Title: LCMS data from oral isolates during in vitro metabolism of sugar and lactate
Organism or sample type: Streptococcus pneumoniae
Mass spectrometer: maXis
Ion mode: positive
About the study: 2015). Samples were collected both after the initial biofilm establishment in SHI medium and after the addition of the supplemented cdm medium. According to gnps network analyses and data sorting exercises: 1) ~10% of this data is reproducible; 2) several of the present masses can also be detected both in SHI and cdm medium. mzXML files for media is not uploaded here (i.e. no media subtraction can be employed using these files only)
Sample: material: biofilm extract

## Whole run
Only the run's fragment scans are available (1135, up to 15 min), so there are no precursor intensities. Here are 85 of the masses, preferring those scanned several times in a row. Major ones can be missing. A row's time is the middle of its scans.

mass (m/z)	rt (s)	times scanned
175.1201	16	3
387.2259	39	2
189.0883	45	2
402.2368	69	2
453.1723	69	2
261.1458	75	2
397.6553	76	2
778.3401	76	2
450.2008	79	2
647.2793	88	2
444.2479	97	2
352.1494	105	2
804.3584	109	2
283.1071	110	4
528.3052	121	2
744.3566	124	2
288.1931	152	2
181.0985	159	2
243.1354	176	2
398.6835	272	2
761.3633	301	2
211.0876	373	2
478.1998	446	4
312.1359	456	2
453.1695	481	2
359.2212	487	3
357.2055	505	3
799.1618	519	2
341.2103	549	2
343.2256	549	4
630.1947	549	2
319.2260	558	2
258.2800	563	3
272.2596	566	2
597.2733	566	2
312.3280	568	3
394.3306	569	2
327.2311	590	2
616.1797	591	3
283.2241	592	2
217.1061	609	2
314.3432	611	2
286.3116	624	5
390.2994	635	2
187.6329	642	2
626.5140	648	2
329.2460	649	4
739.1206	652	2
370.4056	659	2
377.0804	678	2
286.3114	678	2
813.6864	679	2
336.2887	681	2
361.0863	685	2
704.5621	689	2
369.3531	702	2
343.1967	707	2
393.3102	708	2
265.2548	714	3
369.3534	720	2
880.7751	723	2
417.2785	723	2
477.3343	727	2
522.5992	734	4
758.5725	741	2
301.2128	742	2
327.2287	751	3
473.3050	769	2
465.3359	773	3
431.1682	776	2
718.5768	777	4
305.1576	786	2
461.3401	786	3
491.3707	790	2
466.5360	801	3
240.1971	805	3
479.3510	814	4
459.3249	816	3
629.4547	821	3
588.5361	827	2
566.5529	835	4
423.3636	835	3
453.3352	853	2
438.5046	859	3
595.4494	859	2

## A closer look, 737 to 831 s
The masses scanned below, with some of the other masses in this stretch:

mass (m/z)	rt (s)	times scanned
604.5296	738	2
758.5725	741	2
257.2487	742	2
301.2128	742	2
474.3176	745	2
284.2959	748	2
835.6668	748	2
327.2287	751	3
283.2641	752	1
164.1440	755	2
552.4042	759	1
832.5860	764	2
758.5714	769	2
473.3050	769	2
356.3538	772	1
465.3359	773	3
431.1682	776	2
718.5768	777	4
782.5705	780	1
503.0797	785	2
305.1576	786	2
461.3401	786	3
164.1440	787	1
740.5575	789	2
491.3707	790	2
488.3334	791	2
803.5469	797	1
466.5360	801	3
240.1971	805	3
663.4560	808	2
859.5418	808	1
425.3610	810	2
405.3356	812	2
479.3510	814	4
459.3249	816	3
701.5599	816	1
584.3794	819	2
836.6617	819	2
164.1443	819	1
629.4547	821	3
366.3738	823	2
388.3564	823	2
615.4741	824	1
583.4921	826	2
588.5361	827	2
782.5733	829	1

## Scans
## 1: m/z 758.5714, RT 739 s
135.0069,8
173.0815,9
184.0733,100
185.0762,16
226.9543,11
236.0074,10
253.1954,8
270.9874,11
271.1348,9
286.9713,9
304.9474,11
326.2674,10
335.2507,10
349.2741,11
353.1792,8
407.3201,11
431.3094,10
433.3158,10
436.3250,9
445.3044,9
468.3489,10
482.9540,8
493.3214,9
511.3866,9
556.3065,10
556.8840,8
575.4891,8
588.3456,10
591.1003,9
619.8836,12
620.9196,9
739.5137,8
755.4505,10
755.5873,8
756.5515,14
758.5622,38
Peaks explained: 349.2741 C22H37O3+, 326.2674 C19H36NO3+. PC 34:2, C42H80NO8P, [M+H]+; phosphatidylcholine by its class-specific fragments.

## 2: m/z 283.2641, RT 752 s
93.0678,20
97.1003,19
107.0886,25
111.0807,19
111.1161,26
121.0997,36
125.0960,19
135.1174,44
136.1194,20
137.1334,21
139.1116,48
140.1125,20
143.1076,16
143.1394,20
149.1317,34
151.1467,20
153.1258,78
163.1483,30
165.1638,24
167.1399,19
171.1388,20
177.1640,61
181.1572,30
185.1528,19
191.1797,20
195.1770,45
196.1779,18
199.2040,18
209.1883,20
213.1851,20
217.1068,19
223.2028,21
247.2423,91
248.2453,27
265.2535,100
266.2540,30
Assigned product ions: 265.2535 C18H33O+, 247.2423 C18H31+, 153.1258 C10H17O+. Composition C18H35O2+; not identified further. Class: Fatty Acyls.

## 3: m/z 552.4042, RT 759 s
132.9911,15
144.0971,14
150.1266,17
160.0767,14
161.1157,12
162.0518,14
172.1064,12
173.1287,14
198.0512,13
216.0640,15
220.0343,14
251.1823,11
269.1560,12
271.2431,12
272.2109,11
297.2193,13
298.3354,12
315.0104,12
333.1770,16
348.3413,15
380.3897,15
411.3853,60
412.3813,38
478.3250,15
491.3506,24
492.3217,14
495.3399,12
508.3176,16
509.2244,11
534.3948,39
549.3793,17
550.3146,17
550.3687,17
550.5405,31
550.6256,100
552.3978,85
Assigned product ions: 534.3948 C28H57NO6P+, 491.3506 C26H52O6P+, 411.3853 C26H51O3+. Level 3: LPE 23:0 | C28H58NO7P | [M+H]+.

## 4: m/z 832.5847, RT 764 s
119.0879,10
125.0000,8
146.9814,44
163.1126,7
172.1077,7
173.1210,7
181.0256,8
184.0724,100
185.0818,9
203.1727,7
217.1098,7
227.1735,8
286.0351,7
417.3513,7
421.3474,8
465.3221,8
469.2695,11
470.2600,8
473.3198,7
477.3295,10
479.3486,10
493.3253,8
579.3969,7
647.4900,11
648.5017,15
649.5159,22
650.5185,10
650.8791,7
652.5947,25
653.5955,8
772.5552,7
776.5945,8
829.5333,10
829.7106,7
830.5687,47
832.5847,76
Peaks explained: 469.2695 C25H42O6P+, 184.0724 C5H15NO4P+. Likely the lipid PC 40:7 (C48H82NO8P, [M+H]+).

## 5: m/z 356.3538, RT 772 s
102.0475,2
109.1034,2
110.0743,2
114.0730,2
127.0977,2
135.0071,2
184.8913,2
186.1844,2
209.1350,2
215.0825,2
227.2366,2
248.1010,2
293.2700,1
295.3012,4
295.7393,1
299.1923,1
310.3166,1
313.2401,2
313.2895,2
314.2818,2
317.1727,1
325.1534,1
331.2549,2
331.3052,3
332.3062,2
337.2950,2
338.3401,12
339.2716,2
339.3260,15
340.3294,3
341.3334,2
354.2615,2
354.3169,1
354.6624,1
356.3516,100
Fragment formulas: 339.3260 C22H43O2+, 338.3401 C22H44NO+, 295.3012 C20H39O+, 227.2366 C15H31O+. C22H46NO2+; most likely C22H45NO2 as [M+H]+. No structure assigned.

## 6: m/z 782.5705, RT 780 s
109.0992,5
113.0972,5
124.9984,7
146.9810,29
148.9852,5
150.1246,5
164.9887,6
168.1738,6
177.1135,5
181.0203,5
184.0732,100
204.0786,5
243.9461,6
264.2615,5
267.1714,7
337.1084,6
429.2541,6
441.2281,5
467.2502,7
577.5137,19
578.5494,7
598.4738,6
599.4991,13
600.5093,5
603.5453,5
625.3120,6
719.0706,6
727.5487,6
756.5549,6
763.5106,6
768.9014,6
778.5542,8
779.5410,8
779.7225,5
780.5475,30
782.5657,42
Composition C42H82NNaO8P+; not identified further. Class: Glycerophospholipids. This ion alone may not settle the call.

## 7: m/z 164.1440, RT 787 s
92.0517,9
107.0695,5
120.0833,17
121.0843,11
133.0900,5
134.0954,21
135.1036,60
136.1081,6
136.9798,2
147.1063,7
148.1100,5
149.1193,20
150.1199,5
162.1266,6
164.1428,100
Fragment formulas: 148.1100 C10H14N+, 134.0954 C9H12N+. C11H18N+; most likely C11H17N as [M+H]+. No structure assigned.

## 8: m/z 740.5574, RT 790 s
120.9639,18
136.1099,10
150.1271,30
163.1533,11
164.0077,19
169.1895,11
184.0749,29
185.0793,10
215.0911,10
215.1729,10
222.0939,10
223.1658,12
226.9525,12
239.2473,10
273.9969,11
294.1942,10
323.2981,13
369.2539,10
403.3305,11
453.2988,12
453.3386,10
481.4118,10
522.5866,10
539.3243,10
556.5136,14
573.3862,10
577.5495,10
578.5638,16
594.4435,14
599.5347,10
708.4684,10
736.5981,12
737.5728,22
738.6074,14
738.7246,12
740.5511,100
Assigned ions: 594.4435 C31H65NO7P+, 578.5638 C41H72N+, 150.1271 C10H16N+. Formula only (level 4): ion C42H79NO7P+; adduct uncertain.

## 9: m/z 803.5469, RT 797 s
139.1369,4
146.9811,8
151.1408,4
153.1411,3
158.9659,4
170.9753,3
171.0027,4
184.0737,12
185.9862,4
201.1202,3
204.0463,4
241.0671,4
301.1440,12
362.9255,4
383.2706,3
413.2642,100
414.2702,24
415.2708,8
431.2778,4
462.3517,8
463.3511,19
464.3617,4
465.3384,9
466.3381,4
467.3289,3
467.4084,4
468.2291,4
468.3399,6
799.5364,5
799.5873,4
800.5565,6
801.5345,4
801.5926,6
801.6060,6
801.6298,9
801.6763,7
Composition C48H76NaO8+; not identified further.

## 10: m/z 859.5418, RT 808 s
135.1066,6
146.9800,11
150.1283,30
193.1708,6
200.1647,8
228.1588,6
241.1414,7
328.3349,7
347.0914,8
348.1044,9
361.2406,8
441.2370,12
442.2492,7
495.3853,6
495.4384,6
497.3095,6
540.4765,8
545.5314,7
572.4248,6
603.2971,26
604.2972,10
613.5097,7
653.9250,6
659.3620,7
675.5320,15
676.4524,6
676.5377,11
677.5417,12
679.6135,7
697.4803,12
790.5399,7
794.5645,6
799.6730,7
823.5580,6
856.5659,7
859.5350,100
Mass differences fit HCl to 823.5580, C6H10O5 to 697.4803. Fragments with one fitting formula: 150.1283 C10H16N+.

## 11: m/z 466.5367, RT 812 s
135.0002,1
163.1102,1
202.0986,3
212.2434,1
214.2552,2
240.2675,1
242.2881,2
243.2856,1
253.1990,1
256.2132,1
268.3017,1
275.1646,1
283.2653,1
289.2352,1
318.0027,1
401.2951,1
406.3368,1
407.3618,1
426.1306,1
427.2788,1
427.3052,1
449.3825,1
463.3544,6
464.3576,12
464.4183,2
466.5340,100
Assigned ions: 268.3017 C18H38N+, 240.2675 C16H34N+. Tentative composition C32H68N+.

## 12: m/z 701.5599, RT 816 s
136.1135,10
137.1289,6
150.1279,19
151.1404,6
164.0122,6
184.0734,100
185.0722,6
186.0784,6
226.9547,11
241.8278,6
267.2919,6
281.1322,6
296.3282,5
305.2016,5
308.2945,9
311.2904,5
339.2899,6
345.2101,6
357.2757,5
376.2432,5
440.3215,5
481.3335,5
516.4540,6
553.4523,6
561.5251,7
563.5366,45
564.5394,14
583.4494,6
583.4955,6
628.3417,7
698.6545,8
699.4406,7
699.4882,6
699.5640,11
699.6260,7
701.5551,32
Level 3: SM 34:2;O2 | C39H77N2O6P | [M+H]+.

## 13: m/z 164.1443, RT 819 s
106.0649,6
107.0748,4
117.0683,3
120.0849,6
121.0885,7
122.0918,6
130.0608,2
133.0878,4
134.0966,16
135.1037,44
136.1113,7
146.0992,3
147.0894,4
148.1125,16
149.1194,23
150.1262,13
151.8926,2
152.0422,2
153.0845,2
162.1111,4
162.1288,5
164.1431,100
Assigned product ions: 150.1262 C10H16N+, 148.1125 C10H14N+, 136.1113 C9H14N+, 134.0966 C9H12N+. C11H18N+; most likely C11H17N as [M+H]+. No structure assigned. Class: Pyridines and derivatives.

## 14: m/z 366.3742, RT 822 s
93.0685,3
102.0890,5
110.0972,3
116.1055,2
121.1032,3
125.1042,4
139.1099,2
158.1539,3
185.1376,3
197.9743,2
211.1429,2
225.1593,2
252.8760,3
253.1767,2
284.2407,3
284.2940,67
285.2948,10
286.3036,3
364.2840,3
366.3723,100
C24H48NO+; most likely C24H47NO as [M+H]+. No structure assigned. A better scan would help confirm this.

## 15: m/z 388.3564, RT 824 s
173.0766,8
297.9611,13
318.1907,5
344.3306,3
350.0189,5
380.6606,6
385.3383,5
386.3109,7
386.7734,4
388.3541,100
Appears at about the same time as scan 14, and together they fit one molecule, C24H47NO, as [M+H]+ there and [M+Na]+ here. That would make the ion C24H47NNaO+.

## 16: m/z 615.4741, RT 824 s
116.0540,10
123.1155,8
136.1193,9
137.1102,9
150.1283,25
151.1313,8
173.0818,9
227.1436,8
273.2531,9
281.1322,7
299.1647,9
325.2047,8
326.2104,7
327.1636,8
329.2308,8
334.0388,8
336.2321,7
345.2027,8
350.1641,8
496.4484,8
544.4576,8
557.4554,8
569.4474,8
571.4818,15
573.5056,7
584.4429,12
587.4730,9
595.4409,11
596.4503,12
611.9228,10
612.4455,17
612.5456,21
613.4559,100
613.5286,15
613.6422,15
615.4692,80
Mass differences fit CO2 to 571.4818. Fragments with one fitting formula: 150.1283 C10H16N+.

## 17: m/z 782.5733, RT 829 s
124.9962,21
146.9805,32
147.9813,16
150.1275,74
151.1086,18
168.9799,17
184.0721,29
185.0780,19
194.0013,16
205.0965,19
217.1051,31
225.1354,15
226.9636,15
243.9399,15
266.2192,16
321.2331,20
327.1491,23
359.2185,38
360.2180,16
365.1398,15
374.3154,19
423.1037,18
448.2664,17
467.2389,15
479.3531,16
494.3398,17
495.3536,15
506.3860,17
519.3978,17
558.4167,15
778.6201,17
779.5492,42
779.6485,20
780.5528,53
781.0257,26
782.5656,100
Assigned product ions: 217.1051 C10H17O5+, 184.0721 C5H15NO4P+, 150.1275 C10H16N+. Likely the lipid PC 36:4 (C44H80NO8P, [M+H]+).

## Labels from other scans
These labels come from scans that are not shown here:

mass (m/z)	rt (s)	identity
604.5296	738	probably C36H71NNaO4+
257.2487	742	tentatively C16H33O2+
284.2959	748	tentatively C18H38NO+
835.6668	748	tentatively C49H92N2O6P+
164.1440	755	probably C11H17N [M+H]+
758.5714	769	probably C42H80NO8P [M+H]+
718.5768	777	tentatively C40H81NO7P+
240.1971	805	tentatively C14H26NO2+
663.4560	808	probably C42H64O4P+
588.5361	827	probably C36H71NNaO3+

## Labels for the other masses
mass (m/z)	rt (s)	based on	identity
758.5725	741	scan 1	PC 34:2, C42H80NO8P [M+H]+
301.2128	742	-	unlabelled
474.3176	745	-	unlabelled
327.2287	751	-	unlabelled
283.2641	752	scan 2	C18H35O2+
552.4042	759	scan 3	LPE 23:0, C28H58NO7P [M+H]+
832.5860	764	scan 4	likely PC 40:7, C48H82NO8P [M+H]+
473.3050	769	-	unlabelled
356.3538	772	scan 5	probably C22H45NO2 [M+H]+
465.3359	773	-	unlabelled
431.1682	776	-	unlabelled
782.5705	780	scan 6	probably C42H82NNaO8P+
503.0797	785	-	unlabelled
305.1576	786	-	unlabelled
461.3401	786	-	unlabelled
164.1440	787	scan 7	probably C11H17N [M+H]+
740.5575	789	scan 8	C42H79NO7P+
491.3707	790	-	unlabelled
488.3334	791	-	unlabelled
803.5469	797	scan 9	C48H76NaO8+
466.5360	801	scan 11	tentatively C32H68N+
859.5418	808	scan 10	unlabelled
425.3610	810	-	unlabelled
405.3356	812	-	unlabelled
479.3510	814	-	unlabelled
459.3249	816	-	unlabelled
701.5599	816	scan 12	SM 34:2;O2, C39H77N2O6P [M+H]+
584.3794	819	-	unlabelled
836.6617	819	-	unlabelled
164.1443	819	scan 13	probably C11H17N [M+H]+
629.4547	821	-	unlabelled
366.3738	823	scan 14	probably C24H47NO [M+H]+
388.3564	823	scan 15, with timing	probably [M+Na]+ of the molecule that gives 366.3738 (C24H47NO)
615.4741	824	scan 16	unlabelled
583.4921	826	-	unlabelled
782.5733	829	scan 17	likely PC 36:4, C44H80NO8P [M+H]+

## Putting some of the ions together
- At 823 s, 2 masses probably come from one molecule, C24H47NO: 366.3738 [M+H]+ and 388.3564 [M+Na]+.